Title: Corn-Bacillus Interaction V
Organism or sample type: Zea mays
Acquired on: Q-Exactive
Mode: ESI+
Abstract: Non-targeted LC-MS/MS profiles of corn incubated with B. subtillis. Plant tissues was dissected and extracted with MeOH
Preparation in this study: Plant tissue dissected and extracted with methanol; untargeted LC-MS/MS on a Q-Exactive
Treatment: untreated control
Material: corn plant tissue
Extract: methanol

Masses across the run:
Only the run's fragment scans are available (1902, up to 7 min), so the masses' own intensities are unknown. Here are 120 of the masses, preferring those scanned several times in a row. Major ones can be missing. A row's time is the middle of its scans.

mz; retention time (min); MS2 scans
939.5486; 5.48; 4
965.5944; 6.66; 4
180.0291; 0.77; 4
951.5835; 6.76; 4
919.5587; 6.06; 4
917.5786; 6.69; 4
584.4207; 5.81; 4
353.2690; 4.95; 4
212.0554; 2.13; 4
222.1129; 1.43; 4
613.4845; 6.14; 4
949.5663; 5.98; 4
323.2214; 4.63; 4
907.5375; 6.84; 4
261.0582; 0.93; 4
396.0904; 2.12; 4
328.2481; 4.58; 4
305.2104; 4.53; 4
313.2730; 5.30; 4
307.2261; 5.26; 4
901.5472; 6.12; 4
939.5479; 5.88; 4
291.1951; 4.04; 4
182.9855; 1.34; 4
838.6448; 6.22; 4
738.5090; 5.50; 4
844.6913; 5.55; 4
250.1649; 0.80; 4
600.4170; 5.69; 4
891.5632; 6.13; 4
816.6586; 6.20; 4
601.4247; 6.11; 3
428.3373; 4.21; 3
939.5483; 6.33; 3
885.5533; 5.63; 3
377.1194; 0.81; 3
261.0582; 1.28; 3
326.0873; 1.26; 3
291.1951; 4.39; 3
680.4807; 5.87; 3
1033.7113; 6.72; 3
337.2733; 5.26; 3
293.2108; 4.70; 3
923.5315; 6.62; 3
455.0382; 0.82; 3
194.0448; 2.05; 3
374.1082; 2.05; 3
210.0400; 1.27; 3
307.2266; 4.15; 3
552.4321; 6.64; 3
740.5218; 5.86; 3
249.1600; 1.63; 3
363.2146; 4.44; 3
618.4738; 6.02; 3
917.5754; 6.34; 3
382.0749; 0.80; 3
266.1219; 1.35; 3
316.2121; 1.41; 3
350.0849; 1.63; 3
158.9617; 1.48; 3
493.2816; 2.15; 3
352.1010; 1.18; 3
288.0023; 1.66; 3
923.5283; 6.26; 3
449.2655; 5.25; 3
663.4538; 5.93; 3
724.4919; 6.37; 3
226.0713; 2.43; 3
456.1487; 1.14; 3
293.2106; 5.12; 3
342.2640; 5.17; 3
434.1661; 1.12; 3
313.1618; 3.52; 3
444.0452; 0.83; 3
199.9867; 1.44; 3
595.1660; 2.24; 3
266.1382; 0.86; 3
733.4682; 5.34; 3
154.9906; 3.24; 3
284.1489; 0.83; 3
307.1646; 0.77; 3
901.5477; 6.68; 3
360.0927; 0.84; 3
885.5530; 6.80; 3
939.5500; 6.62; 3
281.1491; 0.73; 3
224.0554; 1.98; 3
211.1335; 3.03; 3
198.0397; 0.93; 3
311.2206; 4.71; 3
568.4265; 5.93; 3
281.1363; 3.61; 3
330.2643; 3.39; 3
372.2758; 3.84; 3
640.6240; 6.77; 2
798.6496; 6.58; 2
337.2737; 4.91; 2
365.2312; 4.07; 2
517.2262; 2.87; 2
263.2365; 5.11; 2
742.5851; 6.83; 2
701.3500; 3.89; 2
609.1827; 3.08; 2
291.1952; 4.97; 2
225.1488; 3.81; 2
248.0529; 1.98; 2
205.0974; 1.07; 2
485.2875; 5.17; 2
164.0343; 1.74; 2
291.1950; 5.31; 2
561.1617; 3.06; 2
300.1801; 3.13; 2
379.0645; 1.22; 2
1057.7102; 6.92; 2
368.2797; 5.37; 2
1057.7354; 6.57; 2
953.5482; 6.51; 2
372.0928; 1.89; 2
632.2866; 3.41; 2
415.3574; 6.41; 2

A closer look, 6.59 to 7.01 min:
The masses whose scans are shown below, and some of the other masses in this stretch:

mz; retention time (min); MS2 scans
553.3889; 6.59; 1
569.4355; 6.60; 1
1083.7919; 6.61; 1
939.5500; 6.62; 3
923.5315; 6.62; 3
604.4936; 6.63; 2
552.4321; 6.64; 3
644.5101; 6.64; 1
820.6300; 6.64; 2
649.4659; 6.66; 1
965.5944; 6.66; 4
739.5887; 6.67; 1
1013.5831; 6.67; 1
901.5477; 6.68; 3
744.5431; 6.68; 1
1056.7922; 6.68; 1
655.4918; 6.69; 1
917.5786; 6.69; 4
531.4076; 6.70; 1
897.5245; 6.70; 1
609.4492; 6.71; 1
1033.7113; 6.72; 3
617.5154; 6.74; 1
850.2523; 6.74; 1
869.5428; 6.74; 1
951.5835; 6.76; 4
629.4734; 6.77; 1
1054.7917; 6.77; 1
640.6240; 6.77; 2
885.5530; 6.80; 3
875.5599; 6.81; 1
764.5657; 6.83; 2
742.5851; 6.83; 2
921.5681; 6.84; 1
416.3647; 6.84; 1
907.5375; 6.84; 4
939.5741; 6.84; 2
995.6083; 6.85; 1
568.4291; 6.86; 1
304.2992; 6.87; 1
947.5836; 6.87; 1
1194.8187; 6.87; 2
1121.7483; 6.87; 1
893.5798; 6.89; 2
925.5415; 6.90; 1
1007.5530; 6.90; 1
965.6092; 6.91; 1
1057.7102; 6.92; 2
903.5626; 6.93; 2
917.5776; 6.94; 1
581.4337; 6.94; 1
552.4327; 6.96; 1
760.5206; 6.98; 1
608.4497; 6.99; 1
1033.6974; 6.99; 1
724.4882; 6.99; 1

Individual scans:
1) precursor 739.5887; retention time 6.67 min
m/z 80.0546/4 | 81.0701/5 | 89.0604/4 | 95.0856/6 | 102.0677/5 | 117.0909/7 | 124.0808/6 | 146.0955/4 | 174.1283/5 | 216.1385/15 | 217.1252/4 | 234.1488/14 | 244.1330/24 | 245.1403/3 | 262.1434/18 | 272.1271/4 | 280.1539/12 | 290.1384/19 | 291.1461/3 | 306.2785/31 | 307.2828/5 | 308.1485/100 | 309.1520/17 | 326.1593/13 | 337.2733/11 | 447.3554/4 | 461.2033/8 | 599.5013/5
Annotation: By mass alone: 174.1283 C12H16N+, 95.0856 C7H11+, 81.0701 C6H9+. No confident formula. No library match.

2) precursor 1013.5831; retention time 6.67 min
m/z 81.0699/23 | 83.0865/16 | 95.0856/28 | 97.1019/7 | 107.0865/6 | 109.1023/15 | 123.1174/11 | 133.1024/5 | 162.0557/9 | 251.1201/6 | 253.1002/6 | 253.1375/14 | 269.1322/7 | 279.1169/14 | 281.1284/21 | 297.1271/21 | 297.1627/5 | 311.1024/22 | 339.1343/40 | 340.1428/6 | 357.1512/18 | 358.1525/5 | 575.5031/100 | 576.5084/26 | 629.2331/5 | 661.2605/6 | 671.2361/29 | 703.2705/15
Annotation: By mass alone: 123.1174 C9H15+, 107.0865 C8H11+, 97.1019 C7H13+, 95.0856 C7H11+, 83.0865 C6H11+, 81.0699 C6H9+. No confident formula. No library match.

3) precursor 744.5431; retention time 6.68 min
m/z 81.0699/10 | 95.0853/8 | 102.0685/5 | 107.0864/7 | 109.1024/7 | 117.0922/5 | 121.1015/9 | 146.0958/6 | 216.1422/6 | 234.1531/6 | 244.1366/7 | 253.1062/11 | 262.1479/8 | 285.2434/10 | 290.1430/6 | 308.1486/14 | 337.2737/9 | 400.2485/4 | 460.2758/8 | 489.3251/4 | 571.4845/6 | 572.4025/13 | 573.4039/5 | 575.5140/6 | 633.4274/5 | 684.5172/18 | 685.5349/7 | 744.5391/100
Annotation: Ion formula probably C44H74NO8+. Confidence 0.57.
Annotated peaks:
m/z 81.0699 C6H9+
m/z 95.0853 C7H11+
m/z 107.0864 C8H11+
m/z 146.0958 C10H12N+
m/z 253.1062 C13H17O5+
m/z 285.2434 C17H33O3+
m/z 308.1486 C16H22NO5+
m/z 337.2737 C21H37O3+
m/z 400.2485 C24H34NO4+
m/z 571.4845 C41H63O+
m/z 633.4274 C36H59NO8+•
m/z 684.5172 C42H70NO6+ (C2H4O2 lost)
m/z 744.5391 precursor

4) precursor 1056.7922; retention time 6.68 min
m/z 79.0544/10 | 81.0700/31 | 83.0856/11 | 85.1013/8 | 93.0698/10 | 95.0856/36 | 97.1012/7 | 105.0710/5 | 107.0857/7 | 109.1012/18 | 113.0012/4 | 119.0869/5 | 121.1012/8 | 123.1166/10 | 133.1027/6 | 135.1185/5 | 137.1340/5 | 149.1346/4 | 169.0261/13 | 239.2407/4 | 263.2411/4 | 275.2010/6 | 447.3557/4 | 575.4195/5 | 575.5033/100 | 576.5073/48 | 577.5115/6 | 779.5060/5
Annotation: By mass alone: 123.1166 C9H15+, 109.1012 C8H13+, 107.0857 C8H11+, 97.1012 C7H13+, 95.0856 C7H11+, 93.0698 C7H9+, 85.1013 C6H13+, 83.0856 C6H11+, 81.0700 C6H9+, 79.0544 C6H7+. No confident formula. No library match.

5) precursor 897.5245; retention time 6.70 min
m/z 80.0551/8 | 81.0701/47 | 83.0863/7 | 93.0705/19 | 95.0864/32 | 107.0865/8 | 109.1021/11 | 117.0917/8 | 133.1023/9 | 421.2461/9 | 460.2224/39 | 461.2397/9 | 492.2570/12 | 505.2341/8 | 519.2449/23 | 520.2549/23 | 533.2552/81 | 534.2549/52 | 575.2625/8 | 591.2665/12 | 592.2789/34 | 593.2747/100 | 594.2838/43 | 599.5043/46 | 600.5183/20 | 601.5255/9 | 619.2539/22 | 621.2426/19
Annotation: By mass alone: 117.0917 C6H13O2+, 109.1021 C8H13+, 107.0865 C8H11+, 95.0864 C7H11+, 93.0705 C7H9+, 83.0863 C6H11+, 81.0701 C6H9+. No confident formula. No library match.

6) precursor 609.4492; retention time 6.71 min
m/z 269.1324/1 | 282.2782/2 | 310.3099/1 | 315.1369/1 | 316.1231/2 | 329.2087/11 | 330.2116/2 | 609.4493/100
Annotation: Composition C37H62NaO5+; not identified further. This ion alone may not settle the call. Confidence 0.92.
Annotated peaks:
m/z 329.2087 C19H30NaO3+
m/z 609.4493 precursor

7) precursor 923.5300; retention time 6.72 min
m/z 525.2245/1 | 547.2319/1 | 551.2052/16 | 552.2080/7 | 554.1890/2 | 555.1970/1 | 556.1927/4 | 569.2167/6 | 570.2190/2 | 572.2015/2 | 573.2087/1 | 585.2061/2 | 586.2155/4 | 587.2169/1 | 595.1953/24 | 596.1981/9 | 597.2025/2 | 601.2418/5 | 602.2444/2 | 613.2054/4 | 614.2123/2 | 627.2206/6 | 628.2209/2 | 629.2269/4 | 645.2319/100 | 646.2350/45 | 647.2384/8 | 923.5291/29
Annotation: Ion C55H72N4NaO7+, likely [M+Na]+ of C55H72N4O7; structure open. Confidence 0.83. Class: Tetrapyrroles and derivatives. This ion alone may not settle the call.
Annotated peaks:
m/z 595.1953 C34H28N4NaO5+
m/z 627.2206 C35H32N4NaO6+
m/z 923.5291 precursor

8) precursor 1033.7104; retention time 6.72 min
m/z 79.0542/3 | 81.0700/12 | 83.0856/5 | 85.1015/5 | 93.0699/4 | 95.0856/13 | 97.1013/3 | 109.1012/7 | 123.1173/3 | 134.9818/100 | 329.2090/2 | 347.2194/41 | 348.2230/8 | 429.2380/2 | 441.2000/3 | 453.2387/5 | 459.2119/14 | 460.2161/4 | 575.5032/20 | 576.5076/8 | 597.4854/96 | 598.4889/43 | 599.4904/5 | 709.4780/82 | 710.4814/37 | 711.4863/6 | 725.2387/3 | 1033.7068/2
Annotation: By mass alone: 109.1012 C8H13+, 95.0856 C7H11+, 81.0700 C6H9+. No confident formula. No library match.

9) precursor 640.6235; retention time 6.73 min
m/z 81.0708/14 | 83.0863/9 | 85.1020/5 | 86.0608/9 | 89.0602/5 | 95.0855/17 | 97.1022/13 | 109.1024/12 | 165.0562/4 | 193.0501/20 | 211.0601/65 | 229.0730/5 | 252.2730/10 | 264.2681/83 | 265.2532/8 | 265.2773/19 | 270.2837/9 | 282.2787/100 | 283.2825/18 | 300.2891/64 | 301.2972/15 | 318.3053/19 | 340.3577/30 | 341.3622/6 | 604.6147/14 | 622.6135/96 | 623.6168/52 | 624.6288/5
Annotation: Likely the lipid Cer 40:0;O3 (C40H81NO4, [M+H]+). Confidence 0.73.
Annotated peaks:
m/z 81.0708 C6H9+
m/z 83.0863 C6H11+
m/z 85.1020 C6H13+
m/z 86.0608 C4H8NO+
m/z 95.0855 C7H11+
m/z 97.1022 C7H13+
m/z 264.2681 C18H34N+
m/z 265.2532 C18H33O+
m/z 282.2787 C18H36NO+
m/z 300.2891 C18H38NO2+
m/z 340.3577 C22H46NO+
m/z 622.6135 C40H80NO3+ (H2O lost)

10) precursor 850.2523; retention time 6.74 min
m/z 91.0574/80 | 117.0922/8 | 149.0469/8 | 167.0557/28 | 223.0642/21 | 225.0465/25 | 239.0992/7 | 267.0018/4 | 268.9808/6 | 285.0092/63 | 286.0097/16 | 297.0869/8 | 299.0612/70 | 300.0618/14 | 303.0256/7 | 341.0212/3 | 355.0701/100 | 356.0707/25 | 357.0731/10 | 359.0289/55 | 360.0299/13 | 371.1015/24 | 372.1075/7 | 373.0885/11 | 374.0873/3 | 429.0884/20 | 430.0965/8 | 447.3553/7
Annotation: Likely siloxane background ion. Confidence 0.95.

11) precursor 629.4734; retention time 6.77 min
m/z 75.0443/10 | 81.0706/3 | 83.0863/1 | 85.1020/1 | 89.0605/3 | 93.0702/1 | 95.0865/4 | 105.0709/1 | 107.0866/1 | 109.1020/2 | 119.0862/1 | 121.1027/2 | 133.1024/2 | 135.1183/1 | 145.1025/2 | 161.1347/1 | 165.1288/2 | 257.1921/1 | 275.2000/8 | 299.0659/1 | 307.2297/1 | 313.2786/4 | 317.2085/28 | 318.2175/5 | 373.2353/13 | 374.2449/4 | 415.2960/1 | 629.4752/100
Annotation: Ion formula probably C37H66NaO6+.
Annotated peaks:
m/z 75.0443 C3H7O2+
m/z 81.0706 C6H9+
m/z 83.0863 C6H11+
m/z 85.1020 C6H13+
m/z 95.0865 C7H11+
m/z 109.1020 C8H13+
m/z 119.0862 C9H11+
m/z 275.2000 C18H27O2+
m/z 317.2085 C18H30NaO3+
m/z 373.2353 C21H34NaO4+
m/z 374.2449 C21H35NaO4+•
m/z 629.4752 precursor

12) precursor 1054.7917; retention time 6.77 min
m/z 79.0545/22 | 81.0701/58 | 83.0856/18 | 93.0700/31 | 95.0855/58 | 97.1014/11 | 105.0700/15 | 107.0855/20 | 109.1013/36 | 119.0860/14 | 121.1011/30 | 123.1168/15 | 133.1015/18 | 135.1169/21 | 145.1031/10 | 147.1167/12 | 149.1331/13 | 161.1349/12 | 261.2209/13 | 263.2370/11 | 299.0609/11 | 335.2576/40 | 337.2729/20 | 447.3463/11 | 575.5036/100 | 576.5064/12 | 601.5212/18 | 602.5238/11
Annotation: By mass alone: 149.1331 C11H17+, 147.1167 C11H15+, 135.1169 C10H15+, 133.1015 C10H13+, 123.1168 C9H15+, 119.0860 C9H11+, 109.1013 C8H13+, 107.0855 C8H11+, 105.0700 C8H9+, 97.1014 C7H13+, 95.0855 C7H11+, 93.0700 C7H9+, 83.0856 C6H11+, 81.0701 C6H9+, 79.0545 C6H7+. No confident formula. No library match.

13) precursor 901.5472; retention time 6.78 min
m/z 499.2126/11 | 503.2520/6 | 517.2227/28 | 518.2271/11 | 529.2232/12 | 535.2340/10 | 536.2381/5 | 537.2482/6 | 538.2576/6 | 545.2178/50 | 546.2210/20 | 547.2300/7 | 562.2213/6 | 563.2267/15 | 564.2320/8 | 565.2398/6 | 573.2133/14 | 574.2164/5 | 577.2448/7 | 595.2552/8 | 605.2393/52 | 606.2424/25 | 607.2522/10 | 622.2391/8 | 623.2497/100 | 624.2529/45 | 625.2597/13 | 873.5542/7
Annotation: Elutes with scan 7, and the two masses fit one molecule, C55H72N4O7, as [M+Na]+ there and [M+H]+ here. The ion is then C55H73N4O7+.
Ranked candidates for C55H72N4O7 [M+H]+:
C=Cc1c(C)c2cc3nc(c4c5[nH]c(cc6nc(cc1[nH]2)C(C=O)=C6CC)c(C)c5C(=O)C4(O)C(=O)OC)C(CCC(=O)OCC=C(C)CCCC(C)CCCC(C)CCCC(C)C)C3C, p=25%
not listed, p=75%
Annotated peaks:
m/z 535.2340 C32H31N4O4+
m/z 536.2381 C29H34N3O7+
m/z 537.2482 C32H33N4O4+
m/z 545.2178 C33H29N4O4+
m/z 562.2213 C35H32NO6+
m/z 563.2267 C33H31N4O5+
m/z 573.2133 C34H29N4O5+
m/z 577.2448 C34H33N4O5+
m/z 595.2552 C34H35N4O6+
m/z 605.2393 C35H33N4O6+
m/z 607.2522 C35H35N4O6+
m/z 623.2497 C35H35N4O7+
m/z 873.5542 C54H73N4O6+ (CO lost)

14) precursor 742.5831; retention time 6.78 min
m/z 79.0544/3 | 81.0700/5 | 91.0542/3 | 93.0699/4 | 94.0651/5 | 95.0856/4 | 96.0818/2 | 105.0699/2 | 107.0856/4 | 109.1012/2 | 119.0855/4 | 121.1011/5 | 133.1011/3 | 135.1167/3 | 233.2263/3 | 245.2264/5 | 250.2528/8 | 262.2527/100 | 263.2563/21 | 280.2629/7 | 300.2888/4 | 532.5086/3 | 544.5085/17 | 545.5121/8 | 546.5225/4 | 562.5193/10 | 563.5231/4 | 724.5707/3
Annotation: [M+H]+ of HexCer 36:2;O3, C42H79NO9. Confidence 0.97.
Annotated peaks:
m/z 81.0700 C6H9+
m/z 94.0651 C6H8N+
m/z 95.0856 C7H11+
m/z 119.0855 C9H11+
m/z 245.2264 C18H29+
m/z 250.2528 C17H32N+
m/z 262.2527 C18H32N+
m/z 280.2629 C18H34NO+
m/z 300.2888 C18H38NO2+
m/z 544.5085 C36H66NO2+
m/z 546.5225 C36H68NO2+
m/z 562.5193 C36H68NO3+

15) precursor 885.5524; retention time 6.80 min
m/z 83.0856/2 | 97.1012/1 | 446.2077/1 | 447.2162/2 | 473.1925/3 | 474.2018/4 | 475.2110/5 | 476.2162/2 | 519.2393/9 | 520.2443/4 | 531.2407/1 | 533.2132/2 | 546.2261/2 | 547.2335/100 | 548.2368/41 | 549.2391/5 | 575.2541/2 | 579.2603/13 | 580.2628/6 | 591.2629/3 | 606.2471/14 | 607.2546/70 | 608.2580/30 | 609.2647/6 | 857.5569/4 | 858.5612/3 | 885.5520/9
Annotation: Ion C55H73N4O6+, likely [M+H]+ of C55H72N4O6; structure open. Confidence 0.89.
Annotated peaks:
m/z 519.2393 C32H31N4O3+
m/z 547.2335 C33H31N4O4+
m/z 579.2603 C34H35N4O5+
m/z 606.2471 C35H34N4O6+•
m/z 607.2546 C35H35N4O6+
m/z 885.5520 precursor

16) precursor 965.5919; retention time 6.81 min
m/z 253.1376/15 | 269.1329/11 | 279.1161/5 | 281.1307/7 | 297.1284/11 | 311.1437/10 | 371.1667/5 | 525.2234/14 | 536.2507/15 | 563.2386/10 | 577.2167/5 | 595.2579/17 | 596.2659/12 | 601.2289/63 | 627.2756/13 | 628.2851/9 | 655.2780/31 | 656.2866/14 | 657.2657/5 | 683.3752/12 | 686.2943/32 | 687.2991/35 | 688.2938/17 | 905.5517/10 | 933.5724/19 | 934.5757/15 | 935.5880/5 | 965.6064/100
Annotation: No confident formula. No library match.

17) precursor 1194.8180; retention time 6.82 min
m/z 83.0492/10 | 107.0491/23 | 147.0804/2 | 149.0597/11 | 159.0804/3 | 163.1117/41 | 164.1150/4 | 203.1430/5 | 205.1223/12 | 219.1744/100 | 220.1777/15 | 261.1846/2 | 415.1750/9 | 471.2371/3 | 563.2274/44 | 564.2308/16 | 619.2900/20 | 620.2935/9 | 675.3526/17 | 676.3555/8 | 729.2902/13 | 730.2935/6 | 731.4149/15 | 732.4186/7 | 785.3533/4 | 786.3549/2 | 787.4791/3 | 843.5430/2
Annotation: Likely Antioxidant 1010, CC(C)(C)c1cc(CCC(=O)OCC(COC(=O)CCc2cc(C(C)(C)C)c(O)c(C(C)(C)C)c2)(COC(=O)CCc2cc(C(C)(C)C)c(O)c(C(C)(C)C)c2)COC(=O)CCc2cc(C(C)(C)C)c(O)c(C(C)(C)C)c2)cc(C(C)(C)C)c1O (C73H108O12, [M+NH4]+). Confidence 0.84.
Ranked candidates for C73H108O12 [M+NH4]+:
Antioxidant 1010, CC(C)(C)c1cc(CCC(=O)OCC(COC(=O)CCc2cc(C(C)(C)C)c(O)c(C(C)(C)C)c2)(COC(=O)CCc2cc(C(C)(C)C)c(O)c(C(C)(C)C)c2)COC(=O)CCc2cc(C(C)(C)C)c(O)c(C(C)(C)C)c2)cc(C(C)(C)C)c1O, p=84%
not listed, p=16%
Annotated peaks:
m/z 83.0492 C5H7O+
m/z 107.0491 C7H7O+ hydroxybenzyl
m/z 149.0597 C9H9O2+
m/z 163.1117 C11H15O+
m/z 203.1430 C14H19O+
m/z 205.1223 C13H17O2+
m/z 219.1744 C15H23O+ from *Cc1cc(C(C)(C)C)c(O)c(C(C)(C)C)c1
m/z 415.1750 C23H27O7+
m/z 675.3526 C40H51O9+
m/z 729.2902 C41H45O12+
m/z 731.4149 C44H59O9+
m/z 785.3533 C45H53O12+

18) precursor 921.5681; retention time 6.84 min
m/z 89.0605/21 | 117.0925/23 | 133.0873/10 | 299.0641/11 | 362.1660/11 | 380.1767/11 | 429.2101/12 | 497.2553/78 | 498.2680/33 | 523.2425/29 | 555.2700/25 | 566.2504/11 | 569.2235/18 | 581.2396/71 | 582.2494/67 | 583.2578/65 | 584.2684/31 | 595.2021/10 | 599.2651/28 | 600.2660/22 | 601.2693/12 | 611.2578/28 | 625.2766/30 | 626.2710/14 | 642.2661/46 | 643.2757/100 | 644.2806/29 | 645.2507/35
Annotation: By mass alone: 89.0605 C4H9O2+. Possible markers: 89.0605 (polyethylene glycol unit). No confident formula. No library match.

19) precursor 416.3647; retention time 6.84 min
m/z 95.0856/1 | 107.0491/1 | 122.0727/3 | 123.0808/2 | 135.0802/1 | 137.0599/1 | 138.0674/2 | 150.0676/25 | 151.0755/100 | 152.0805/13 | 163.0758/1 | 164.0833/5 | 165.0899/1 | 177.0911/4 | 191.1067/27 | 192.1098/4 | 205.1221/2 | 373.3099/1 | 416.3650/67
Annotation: Candidate ion formulas, none certain: C24H51NO2P+, score 0.08. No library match.

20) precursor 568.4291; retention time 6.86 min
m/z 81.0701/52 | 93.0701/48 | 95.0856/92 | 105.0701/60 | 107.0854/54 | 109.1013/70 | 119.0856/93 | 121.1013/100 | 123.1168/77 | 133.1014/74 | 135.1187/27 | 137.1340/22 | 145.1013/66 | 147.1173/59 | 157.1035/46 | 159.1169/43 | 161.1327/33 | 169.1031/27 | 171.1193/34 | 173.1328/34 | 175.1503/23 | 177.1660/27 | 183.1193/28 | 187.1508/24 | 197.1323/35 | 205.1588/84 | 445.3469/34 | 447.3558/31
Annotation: By mass alone: 173.1328 C13H17+, 161.1327 C12H17+, 159.1169 C12H15+, 147.1173 C11H15+, 145.1013 C11H13+, 133.1014 C10H13+, 123.1168 C9H15+, 119.0856 C9H11+, 109.1013 C8H13+, 107.0854 C8H11+, 105.0701 C8H9+, 95.0856 C7H11+, 93.0701 C7H9+, 81.0701 C6H9+. Candidate ion formulas, none certain: C31H58N3O6+, score 0.09. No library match.

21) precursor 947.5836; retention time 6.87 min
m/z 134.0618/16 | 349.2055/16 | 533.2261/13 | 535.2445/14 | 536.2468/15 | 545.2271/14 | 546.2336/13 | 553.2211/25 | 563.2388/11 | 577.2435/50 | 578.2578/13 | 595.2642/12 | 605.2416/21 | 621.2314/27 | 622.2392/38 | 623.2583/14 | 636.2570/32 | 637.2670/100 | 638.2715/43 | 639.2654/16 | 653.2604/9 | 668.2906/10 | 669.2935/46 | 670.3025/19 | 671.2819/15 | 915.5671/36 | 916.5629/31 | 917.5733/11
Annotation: Losses from the precursor: CH2O to 917.5733. No confident formula. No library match.

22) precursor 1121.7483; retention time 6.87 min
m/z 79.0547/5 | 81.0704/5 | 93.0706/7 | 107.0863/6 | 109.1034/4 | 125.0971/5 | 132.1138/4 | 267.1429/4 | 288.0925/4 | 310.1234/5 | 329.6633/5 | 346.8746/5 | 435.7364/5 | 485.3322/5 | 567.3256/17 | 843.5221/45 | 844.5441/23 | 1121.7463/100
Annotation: By mass alone: 132.1138 C5H14N3O+, 107.0863 C8H11+, 93.0706 C7H9+, 81.0704 C6H9+, 79.0547 C6H7+. No confident formula. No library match.

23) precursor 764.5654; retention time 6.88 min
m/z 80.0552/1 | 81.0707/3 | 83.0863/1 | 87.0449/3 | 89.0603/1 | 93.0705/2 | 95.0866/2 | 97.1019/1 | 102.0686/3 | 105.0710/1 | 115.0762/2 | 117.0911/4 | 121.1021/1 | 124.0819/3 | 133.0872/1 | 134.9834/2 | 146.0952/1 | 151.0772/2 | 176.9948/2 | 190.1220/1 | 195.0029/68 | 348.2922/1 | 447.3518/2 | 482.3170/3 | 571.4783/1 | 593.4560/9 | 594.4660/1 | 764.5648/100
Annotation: Comes out with scan 14, and the two masses fit one molecule, C42H79NO9, as [M+H]+ there and [M+Na]+ here. So this ion is probably C42H79NNaO9+.

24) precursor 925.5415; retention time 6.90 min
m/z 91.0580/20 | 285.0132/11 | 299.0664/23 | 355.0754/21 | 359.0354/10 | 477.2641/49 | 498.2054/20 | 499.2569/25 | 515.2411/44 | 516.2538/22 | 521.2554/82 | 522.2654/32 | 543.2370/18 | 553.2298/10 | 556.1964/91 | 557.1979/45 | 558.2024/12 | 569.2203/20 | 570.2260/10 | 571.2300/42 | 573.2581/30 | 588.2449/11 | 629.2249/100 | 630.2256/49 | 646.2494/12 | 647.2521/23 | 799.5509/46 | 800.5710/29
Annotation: Ion formula probably C55H74N4NaO7+. This ion alone may not settle the call. Confidence 0.67.
Annotated peaks:
m/z 522.2654 C34H36NO4+
m/z 553.2298 C31H34N2NaO6+
m/z 569.2203 C35H32NNaO5+•
m/z 571.2300 C33H32N4NaO4+
m/z 588.2449 C34H35N3NaO5+
m/z 629.2249 C36H34N2NaO7+
m/z 646.2494 C36H37N3NaO7+
m/z 800.5710 C53H74N3O3+

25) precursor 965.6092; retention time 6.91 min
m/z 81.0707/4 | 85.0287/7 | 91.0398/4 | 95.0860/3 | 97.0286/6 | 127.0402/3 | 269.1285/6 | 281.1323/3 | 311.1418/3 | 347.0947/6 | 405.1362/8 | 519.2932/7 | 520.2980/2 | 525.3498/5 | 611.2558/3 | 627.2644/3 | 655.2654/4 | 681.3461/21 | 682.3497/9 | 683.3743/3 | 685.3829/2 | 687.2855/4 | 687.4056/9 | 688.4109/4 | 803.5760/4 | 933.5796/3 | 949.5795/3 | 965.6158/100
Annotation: Ion formula probably C51H91NaO13P+. A better scan would help confirm this. Confidence 0.73.
Annotated peaks:
m/z 81.0707 C6H9+
m/z 85.0287 C4H5O2+
m/z 91.0398 C3H7O3+
m/z 95.0860 C7H11+
m/z 97.0286 C5H5O2+
m/z 281.1323 C22H17+
m/z 611.2558 C28H45NaO11P+
m/z 933.5796 C50H87NaO12P+ (CH4O lost)
m/z 949.5795 C50H87NaO13P+ (CH4 lost)
m/z 965.6158 precursor

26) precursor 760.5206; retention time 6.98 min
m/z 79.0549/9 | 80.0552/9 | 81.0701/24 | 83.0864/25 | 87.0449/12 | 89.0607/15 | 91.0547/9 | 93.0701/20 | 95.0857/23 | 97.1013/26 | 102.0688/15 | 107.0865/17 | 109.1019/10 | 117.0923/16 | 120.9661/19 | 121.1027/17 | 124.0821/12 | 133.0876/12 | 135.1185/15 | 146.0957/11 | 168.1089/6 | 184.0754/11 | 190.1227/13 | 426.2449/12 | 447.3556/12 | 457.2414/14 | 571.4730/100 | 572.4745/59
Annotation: Ion formula probably C40H74NO12+. Confidence 0.61.
Annotated peaks:
m/z 79.0549 C6H7+
m/z 81.0701 C6H9+
m/z 83.0864 C6H11+
m/z 87.0449 C4H7O2+
m/z 91.0547 C7H7+
m/z 93.0701 C7H9+
m/z 95.0857 C7H11+
m/z 97.1013 C7H13+
m/z 107.0865 C8H11+
m/z 109.1019 C8H13+
m/z 184.0754 C12H10NO+
m/z 190.1227 C12H16NO+
m/z 457.2414 C23H37O9+
m/z 571.4730 C37H63O4+

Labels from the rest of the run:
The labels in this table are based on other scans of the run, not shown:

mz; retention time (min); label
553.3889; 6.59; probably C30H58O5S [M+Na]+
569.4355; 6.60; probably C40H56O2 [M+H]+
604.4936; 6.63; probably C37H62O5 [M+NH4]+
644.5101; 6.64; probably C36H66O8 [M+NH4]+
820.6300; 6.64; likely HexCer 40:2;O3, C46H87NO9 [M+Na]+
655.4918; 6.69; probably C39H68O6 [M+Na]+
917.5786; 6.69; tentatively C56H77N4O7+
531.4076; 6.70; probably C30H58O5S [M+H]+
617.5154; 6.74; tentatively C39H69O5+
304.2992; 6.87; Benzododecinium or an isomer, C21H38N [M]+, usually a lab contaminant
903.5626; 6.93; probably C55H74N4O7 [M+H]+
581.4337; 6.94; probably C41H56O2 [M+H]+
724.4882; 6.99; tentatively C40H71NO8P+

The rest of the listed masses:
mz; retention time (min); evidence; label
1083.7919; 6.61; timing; probably [2M+Na]+ of the molecule that gives 553.3889 (C30H58O5S)
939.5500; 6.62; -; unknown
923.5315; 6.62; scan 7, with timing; probably [M+Na]+ of the molecule that gives 901.5477 (C55H72N4O7)
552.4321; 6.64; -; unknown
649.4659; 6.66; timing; probably [M+Na]+ of the molecule that gives 644.5101 (C36H66O8)
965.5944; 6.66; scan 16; unknown
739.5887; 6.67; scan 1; unknown
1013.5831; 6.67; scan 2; unknown
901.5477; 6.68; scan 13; probably C55H72N4O7 [M+H]+
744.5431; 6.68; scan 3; tentatively C44H74NO8+
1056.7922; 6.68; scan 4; unknown
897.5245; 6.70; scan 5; unknown
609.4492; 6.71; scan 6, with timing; probably [M+Na]+ of the molecule that gives 604.4936 (C37H62O5)
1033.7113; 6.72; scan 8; unknown
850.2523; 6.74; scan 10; probably a siloxane background ion
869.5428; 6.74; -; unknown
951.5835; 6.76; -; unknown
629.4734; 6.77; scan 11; tentatively C37H66NaO6+
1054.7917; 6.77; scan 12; unknown
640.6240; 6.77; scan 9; likely Cer 40:0;O3, C40H81NO4 [M+H]+
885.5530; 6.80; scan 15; probably C55H72N4O6 [M+H]+
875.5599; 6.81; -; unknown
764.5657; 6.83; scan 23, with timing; probably [M+Na]+ of the molecule that gives 742.5851 (HexCer 36:2;O3)
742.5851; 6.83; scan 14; HexCer 36:2;O3, C42H79NO9 [M+H]+
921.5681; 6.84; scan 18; unknown
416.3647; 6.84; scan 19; unknown
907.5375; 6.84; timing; probably [M+Na]+ of the molecule that gives 885.5530 (C55H72N4O6)
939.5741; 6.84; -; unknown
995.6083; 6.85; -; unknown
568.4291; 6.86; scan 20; unknown
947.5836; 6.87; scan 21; unknown
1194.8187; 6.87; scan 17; likely Antioxidant 1010, C73H108O12 [M+NH4]+, usually a lab contaminant
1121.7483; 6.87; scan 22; unknown
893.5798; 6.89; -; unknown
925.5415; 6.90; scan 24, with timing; probably [M+Na]+ of the molecule that gives 903.5626 (C55H74N4O7)
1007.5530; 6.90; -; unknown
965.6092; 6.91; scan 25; tentatively C51H91NaO13P+
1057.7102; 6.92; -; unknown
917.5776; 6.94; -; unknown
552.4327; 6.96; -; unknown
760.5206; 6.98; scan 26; tentatively C40H74NO12+
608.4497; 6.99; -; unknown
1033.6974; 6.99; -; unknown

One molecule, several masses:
- At 6.59 min, 2 masses probably come from one molecule, C30H58O5S: 553.3889 [M+Na]+ and 1083.7919 [2M+Na]+.
- At 6.63 min, 2 masses probably come from one molecule, C37H62O5: 604.4936 [M+NH4]+ and 609.4492 [M+Na]+.
- At 6.64 min, 2 masses probably come from one molecule, C36H66O8: 644.5101 [M+NH4]+ and 649.4659 [M+Na]+.
- At 6.68 min, 2 masses probably come from one molecule, C55H72N4O7: 901.5477 [M+H]+ and 923.5315 [M+Na]+.
- At 6.80 min, 2 masses probably come from one molecule, C55H72N4O6: 885.5530 [M+H]+ and 907.5375 [M+Na]+.
- At 6.83 min, 2 masses probably come from one molecule, HexCer 36:2;O3 (C42H79NO9): 742.5851 [M+H]+ and 764.5657 [M+Na]+.
- At 6.93 min, 2 masses probably come from one molecule, C55H74N4O7: 903.5626 [M+H]+ and 925.5415 [M+Na]+.